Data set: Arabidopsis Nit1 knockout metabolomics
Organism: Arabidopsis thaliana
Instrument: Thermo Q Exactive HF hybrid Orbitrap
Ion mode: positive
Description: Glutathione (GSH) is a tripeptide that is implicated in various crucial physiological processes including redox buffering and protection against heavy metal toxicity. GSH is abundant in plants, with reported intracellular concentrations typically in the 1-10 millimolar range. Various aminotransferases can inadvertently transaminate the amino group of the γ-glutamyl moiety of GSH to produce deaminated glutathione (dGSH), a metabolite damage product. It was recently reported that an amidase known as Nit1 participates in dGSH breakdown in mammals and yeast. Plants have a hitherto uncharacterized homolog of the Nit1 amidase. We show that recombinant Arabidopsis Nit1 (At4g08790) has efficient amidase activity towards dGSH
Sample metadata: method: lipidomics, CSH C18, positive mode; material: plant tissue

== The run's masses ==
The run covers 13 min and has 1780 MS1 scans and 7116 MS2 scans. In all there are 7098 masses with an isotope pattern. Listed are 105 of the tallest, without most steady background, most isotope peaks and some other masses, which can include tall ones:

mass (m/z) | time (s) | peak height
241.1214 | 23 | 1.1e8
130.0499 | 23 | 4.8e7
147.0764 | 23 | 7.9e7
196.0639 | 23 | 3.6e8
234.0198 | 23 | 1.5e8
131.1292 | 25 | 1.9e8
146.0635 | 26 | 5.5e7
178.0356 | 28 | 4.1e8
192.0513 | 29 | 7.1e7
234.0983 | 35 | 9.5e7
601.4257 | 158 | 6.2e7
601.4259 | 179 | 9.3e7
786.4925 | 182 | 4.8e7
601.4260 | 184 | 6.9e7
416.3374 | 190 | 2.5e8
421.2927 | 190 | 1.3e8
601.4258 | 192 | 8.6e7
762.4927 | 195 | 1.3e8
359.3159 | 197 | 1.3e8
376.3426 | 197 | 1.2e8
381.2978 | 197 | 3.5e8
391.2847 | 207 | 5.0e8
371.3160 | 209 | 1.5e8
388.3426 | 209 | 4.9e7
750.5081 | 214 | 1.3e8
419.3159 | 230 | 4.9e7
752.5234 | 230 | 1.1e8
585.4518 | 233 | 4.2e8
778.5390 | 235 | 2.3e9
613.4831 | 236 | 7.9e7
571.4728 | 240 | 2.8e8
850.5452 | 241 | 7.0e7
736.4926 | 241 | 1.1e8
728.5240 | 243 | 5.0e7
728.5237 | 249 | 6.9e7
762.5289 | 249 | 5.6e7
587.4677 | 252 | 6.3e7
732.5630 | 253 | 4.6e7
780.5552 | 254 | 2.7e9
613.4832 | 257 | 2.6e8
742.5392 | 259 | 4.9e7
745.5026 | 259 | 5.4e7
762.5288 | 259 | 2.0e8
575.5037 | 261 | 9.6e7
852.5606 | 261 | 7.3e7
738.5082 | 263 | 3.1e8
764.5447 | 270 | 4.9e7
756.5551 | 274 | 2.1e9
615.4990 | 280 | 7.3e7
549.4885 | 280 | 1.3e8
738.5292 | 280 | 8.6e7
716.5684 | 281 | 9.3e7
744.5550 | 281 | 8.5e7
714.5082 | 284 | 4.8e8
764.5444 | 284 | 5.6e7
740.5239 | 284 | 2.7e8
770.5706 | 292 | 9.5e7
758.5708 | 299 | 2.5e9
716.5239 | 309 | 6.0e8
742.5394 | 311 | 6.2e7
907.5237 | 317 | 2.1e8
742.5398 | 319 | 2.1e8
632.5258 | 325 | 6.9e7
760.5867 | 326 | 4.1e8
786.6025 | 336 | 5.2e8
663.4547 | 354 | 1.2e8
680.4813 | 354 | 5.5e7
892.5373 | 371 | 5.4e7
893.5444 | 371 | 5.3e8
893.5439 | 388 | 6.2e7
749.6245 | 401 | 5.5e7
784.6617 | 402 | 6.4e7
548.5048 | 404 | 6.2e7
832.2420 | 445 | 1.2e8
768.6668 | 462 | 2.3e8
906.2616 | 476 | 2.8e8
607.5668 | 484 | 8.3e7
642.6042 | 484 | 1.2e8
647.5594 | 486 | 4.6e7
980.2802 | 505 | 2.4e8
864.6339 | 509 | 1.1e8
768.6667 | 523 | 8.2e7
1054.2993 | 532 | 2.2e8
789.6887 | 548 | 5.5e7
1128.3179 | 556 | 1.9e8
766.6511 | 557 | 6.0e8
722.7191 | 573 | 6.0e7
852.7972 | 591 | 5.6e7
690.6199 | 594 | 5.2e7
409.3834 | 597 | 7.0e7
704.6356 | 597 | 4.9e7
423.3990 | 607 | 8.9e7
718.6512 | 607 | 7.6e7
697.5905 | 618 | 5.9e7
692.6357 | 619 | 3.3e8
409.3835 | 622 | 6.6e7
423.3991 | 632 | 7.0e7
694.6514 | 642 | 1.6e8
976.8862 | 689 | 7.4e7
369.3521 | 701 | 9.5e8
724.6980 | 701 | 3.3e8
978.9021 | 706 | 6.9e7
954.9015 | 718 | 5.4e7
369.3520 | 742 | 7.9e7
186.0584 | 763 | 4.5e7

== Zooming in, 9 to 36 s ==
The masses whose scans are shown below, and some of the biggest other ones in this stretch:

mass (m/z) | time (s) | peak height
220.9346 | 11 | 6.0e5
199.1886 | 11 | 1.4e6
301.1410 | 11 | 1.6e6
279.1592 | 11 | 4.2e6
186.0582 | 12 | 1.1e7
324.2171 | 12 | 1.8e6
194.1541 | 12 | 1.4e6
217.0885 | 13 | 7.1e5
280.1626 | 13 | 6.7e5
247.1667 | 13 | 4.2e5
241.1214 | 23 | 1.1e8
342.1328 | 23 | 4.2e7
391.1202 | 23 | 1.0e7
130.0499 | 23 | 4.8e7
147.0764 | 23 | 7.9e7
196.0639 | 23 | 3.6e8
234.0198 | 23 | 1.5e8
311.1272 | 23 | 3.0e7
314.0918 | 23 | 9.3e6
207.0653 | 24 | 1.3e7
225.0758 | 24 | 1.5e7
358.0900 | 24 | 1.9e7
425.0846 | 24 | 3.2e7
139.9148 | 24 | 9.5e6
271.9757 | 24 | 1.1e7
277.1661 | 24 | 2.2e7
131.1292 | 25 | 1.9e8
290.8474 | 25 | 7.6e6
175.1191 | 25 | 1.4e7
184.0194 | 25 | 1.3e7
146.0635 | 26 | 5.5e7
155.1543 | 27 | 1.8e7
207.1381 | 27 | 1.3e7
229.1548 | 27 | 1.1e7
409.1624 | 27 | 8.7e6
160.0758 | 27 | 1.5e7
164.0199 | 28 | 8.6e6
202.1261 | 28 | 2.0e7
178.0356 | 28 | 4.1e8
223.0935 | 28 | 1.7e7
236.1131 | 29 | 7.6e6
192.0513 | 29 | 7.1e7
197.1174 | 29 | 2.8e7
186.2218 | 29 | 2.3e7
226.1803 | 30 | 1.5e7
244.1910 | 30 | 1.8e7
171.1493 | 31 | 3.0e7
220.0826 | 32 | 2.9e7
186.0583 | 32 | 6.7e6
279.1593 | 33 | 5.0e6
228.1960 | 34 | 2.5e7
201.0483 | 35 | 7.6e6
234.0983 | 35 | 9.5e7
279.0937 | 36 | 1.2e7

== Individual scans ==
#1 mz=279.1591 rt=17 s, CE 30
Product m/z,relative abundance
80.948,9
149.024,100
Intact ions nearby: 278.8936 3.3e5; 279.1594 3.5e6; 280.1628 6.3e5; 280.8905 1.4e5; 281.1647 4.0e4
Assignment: [M+H]+ of C16H22O4; a weak lead is Dibutyl phthalate, CCCCOC(=O)c1ccccc1C(=O)OCCCC or something close to it. Class: Benzene and substituted derivatives.
Ranked candidates for C16H22O4 [M+H]+:
- Dibutyl phthalate, CCCCOC(=O)c1ccccc1C(=O)OCCCC: 0.41
- Diisobutyl phthalate, CC(C)COC(=O)c1ccccc1C(=O)OCC(C)C: 0.08
- Octyl hydrogen phthalate, CCCCCCCCOC(=O)c1ccccc1C(=O)O: 0.06
- none of these: 0.45
Peak formulas, by exact mass:
- 149.024 = C8H5O3+

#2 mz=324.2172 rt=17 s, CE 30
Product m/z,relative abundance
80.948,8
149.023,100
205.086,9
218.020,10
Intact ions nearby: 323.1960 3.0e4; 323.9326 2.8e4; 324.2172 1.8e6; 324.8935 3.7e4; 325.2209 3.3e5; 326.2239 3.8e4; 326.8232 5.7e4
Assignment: Ion C18H30NO4+, likely [M+NH4]+ of C18H26O4; structure open. Class: Benzene and substituted derivatives.
Ranked candidates for C18H26O4 [M+NH4]+:
- 1-O-butyl 2-O-hexyl benzene-1,2-dicarboxylate, CCCCCCOC(=O)c1ccccc1C(=O)OCCCC: 0.12
- none of these: 0.88
Peak formulas, by exact mass:
- 149.023 = C8H5O3+

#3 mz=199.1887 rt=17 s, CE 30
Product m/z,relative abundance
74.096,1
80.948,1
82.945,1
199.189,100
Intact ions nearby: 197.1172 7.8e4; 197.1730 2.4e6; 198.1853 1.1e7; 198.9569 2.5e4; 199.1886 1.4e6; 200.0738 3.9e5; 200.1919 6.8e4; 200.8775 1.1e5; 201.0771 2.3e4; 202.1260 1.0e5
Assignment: Ion formula probably C12H24NO+. What was isolated is the M+1 isotope of that ion.

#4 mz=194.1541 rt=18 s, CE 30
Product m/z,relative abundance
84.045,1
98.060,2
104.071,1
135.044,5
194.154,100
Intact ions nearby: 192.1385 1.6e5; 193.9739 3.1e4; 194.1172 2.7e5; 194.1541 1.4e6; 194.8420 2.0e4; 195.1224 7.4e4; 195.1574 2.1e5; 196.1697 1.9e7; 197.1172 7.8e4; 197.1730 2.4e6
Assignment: Ion formula C12H20NO+; adduct and structure open. Another ion of the same compound would help confirm this.

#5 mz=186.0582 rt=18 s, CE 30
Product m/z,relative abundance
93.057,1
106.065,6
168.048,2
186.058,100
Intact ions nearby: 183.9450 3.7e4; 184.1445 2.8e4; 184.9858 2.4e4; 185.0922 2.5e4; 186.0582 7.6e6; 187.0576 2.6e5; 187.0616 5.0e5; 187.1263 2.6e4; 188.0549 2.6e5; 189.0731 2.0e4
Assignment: Ion formula probably C8H12NO2S+. This spectrum alone may not be enough to confirm it.
Peak formulas, by exact mass:
- 93.057 = C6H7N+•
- 106.065 = C7H8N+ (loss of CH4O2S)
- 168.048 = C8H10NOS+ (loss of H2O)
- 186.058 = precursor

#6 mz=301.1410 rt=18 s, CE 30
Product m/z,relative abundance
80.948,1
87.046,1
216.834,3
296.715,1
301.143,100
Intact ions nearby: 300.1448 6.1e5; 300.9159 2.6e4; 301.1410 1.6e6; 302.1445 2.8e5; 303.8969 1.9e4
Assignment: Ion formula C16H22NaO4+; adduct and structure open. Another ion of the same compound would help confirm this.

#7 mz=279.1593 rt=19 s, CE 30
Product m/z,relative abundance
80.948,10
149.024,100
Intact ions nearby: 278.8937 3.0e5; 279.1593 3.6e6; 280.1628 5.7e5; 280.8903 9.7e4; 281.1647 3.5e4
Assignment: [M+H]+ of C16H22O4; a weak lead is Dibutyl phthalate, CCCCOC(=O)c1ccccc1C(=O)OCCCC or something close to it. Class: Benzene and substituted derivatives.
Ranked candidates for C16H22O4 [M+H]+:
- Dibutyl phthalate, CCCCOC(=O)c1ccccc1C(=O)OCCCC: 0.47
- none of these: 0.53
Peak formulas, by exact mass:
- 149.024 = C8H5O3+

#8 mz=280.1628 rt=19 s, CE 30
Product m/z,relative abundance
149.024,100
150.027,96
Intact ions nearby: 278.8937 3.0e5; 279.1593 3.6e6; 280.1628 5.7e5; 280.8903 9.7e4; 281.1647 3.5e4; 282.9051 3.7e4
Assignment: Ion C16H23O4+, likely [M+H]+ of C16H22O4; structure open. Class: Benzene and substituted derivatives. What was isolated is the M+1 isotope of that ion.

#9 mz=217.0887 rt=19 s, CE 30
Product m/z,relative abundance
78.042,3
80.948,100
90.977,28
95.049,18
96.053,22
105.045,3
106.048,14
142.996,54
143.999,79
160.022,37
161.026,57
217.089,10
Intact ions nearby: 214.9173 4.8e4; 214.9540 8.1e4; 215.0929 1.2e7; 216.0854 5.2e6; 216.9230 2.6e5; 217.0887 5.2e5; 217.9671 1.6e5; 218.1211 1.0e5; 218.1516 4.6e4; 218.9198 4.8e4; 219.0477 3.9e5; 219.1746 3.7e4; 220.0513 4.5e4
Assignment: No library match. No confident formula. Precursor loses C4H8 to 161.026. By mass alone: 95.049 C6H7O+.

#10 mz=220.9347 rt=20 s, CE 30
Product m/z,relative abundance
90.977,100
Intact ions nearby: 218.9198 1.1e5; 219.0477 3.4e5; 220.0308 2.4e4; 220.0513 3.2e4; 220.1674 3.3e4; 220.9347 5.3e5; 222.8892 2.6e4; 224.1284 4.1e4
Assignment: Likely inorganic or metal-containing ion. This scan alone may not settle the call.

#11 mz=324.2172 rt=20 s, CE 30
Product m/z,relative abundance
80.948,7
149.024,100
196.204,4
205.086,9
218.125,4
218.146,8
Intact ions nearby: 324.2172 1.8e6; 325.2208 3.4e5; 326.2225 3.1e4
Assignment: Ion formula probably C18H30NO4+.
Peak formulas, by exact mass:
- 149.024 = C8H5O3+

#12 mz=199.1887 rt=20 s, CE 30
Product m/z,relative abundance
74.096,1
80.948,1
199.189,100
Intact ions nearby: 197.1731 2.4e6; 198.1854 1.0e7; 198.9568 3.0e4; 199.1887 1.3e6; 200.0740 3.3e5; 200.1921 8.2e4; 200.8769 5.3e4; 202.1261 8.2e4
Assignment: Ion formula C12H24NO+; adduct and structure open. What was isolated is the M+1 isotope of that ion.

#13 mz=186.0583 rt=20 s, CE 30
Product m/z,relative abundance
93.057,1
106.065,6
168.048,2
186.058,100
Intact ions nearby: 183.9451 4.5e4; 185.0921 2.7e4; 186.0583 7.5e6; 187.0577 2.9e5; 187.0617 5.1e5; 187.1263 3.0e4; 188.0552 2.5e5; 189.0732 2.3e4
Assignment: Ion formula probably C8H12NO2S+. This spectrum alone may not be enough to confirm it.
Peak formulas, by exact mass:
- 93.057 = C6H7N+•
- 106.065 = C7H8N+ (loss of CH4O2S)
- 168.048 = C8H10NOS+ (loss of H2O)
- 186.058 = precursor

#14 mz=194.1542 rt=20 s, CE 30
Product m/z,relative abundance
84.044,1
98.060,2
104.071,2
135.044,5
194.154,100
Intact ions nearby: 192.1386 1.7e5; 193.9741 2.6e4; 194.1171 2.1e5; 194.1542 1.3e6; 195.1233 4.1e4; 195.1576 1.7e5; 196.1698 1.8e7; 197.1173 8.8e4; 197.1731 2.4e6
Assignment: Ion formula C12H20NO+; adduct and structure open. Another ion of the same compound would help confirm this.

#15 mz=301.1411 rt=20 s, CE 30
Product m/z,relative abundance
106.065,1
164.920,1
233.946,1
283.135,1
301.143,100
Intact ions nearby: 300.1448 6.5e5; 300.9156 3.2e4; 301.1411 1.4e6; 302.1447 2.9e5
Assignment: Ion formula C16H22NaO4+; adduct and structure open. Another ion of the same compound would help confirm this.

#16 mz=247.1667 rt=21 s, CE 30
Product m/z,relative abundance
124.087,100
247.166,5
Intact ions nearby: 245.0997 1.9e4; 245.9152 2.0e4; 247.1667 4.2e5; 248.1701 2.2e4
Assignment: Ion formula probably C12H19N6+.
Peak formulas, by exact mass:
- 124.087 = C6H10N3+
- 247.166 = precursor

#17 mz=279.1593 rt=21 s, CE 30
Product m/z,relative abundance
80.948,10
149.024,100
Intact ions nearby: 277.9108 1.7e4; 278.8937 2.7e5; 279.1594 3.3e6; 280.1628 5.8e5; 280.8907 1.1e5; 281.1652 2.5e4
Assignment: Ion C16H23O4+, likely [M+H]+ of C16H22O4; structure open. Class: Benzene and substituted derivatives.
Peak formulas, by exact mass:
- 149.024 = C8H5O3+

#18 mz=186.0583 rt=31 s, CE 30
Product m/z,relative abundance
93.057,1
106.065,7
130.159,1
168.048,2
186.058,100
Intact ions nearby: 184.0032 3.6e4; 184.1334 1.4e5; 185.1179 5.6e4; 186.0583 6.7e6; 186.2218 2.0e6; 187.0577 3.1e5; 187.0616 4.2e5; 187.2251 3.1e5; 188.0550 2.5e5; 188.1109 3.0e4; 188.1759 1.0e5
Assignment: Ion formula probably C8H12NO2S+. This spectrum alone may not be enough to confirm it.
Peak formulas, by exact mass:
- 93.057 = C6H7N+•
- 106.065 = C7H8N+ (loss of CH4O2S)
- 168.048 = C8H10NOS+ (loss of H2O)
- 186.058 = precursor

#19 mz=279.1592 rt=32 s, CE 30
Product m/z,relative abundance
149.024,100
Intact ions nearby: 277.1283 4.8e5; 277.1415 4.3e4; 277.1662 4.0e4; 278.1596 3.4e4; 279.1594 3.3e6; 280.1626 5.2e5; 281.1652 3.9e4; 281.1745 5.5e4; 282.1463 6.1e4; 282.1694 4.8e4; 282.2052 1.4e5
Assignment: [M+H]+ of C16H22O4; a weak lead is Dibutyl phthalate, CCCCOC(=O)c1ccccc1C(=O)OCCCC or something close to it. Class: Benzene and substituted derivatives.
Ranked candidates for C16H22O4 [M+H]+:
- Dibutyl phthalate, CCCCOC(=O)c1ccccc1C(=O)OCCCC: 0.48
- Diisobutyl phthalate, CC(C)COC(=O)c1ccccc1C(=O)OCC(C)C: 0.07
- Octyl hydrogen phthalate, CCCCCCCCOC(=O)c1ccccc1C(=O)O: 0.06
- none of these: 0.39
Peak formulas, by exact mass:
- 149.024 = C8H5O3+

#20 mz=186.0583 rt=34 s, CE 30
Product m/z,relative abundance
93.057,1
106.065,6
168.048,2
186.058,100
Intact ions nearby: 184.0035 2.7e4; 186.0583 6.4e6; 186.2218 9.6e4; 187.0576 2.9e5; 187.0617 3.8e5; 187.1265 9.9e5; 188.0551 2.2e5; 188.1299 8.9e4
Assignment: Ion formula probably C8H12NO2S+. This spectrum alone may not be enough to confirm it.
Peak formulas, by exact mass:
- 93.057 = C6H7N+•
- 106.065 = C7H8N+ (loss of CH4O2S)
- 168.048 = C8H10NOS+ (loss of H2O)
- 186.058 = precursor

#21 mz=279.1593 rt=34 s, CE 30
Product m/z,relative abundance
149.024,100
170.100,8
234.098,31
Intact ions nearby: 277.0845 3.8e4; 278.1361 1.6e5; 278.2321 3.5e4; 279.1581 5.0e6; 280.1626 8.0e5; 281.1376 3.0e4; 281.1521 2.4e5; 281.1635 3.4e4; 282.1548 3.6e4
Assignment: [M+H]+ of C16H22O4; a weak lead is Dibutyl phthalate, CCCCOC(=O)c1ccccc1C(=O)OCCCC or something close to it. Class: Benzene and substituted derivatives.
Ranked candidates for C16H22O4 [M+H]+:
- Dibutyl phthalate, CCCCOC(=O)c1ccccc1C(=O)OCCCC: 0.49
- Diisobutyl phthalate, CC(C)COC(=O)c1ccccc1C(=O)OCC(C)C: 0.05
- Octyl hydrogen phthalate, CCCCCCCCOC(=O)c1ccccc1C(=O)O: 0.04
- none of these: 0.42
Peak formulas, by exact mass:
- 149.024 = C8H5O3+

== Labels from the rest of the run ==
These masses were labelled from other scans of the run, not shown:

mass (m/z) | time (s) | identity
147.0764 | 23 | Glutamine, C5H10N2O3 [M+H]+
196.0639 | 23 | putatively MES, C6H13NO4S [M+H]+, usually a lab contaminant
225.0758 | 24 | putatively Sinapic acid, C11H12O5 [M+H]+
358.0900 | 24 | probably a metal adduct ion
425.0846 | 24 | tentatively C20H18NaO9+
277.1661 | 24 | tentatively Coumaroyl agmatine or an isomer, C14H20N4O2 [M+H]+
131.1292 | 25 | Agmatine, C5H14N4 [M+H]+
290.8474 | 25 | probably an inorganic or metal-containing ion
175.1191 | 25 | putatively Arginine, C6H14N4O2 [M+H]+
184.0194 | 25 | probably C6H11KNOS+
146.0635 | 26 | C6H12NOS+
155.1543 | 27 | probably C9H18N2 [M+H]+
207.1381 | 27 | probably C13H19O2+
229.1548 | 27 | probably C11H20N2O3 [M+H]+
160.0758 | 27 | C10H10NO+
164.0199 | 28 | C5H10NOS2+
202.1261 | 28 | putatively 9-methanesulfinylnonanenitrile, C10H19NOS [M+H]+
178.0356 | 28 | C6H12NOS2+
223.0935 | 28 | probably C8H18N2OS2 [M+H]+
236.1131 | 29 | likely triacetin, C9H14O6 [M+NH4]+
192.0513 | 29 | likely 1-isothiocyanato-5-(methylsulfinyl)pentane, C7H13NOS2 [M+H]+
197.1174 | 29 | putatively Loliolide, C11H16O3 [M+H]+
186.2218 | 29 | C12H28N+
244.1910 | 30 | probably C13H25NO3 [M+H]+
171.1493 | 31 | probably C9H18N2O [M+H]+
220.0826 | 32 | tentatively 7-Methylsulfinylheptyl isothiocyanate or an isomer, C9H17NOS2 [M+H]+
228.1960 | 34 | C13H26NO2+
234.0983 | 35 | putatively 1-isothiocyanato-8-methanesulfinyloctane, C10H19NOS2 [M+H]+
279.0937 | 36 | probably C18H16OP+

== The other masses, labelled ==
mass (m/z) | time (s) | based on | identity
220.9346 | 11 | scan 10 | probably an inorganic or metal-containing ion
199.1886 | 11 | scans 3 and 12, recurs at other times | perhaps an isotope peak of C12H24NO+ (perhaps background, or a peak's tail)
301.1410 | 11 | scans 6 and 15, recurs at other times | probably C16H22NaO4+ (perhaps background, or a peak's tail)
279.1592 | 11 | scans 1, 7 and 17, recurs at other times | tentatively Dibutyl phthalate or an isomer, C16H22O4 [M+H]+, usually a lab contaminant (perhaps background, or a peak's tail)
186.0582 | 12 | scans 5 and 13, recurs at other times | tentatively C8H12NO2S+ (perhaps background, or a peak's tail)
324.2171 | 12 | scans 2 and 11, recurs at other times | probably C18H26O4 [M+NH4]+ (perhaps background, or a peak's tail)
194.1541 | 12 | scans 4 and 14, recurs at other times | probably C12H20NO+ (perhaps background, or a peak's tail)
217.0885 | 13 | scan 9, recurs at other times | unknown (perhaps background, or a peak's tail)
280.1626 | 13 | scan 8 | perhaps an isotope peak of C16H23O4+
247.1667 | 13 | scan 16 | tentatively C12H19N6+
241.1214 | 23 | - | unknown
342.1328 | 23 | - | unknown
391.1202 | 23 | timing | probably [2M+H]+ of the molecule that gives 196.0639 (putatively MES), usually a lab contaminant
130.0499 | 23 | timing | probably [M+H-NH3]+ of the molecule that gives 147.0764 (Glutamine)
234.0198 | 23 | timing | probably [M+K]+ of the molecule that gives 196.0639 (putatively MES), usually a lab contaminant
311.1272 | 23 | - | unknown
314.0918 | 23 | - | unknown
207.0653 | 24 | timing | probably [M+H-H2O]+ of the molecule that gives 225.0758 (putatively Sinapic acid)
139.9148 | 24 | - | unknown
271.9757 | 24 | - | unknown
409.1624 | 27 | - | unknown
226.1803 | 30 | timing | probably [M+H-H2O]+ of the molecule that gives 244.1910 (C13H25NO3)
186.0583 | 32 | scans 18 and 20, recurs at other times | tentatively C8H12NO2S+ (perhaps background, or a peak's tail)
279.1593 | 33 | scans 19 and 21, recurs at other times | tentatively Dibutyl phthalate or an isomer, C16H22O4 [M+H]+, usually a lab contaminant (perhaps background, or a peak's tail)
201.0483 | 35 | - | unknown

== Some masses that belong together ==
- At 23 s, 3 masses probably come from one molecule, putatively MES (C6H13NO4S), usually a lab contaminant: 196.0639 [M+H]+, 234.0198 [M+K]+ and 391.1202 [2M+H]+.
- At 23 s, 2 masses probably come from one molecule, Glutamine (C5H10N2O3): 147.0764 [M+H]+ and 130.0499 [M+H-NH3]+.
- At 24 s, 2 masses probably come from one molecule, putatively Sinapic acid (C11H12O5): 225.0758 [M+H]+ and 207.0653 [M+H-H2O]+.
- At 30 s, 2 masses probably come from one molecule, C13H25NO3: 244.1910 [M+H]+ and 226.1803 [M+H-H2O]+.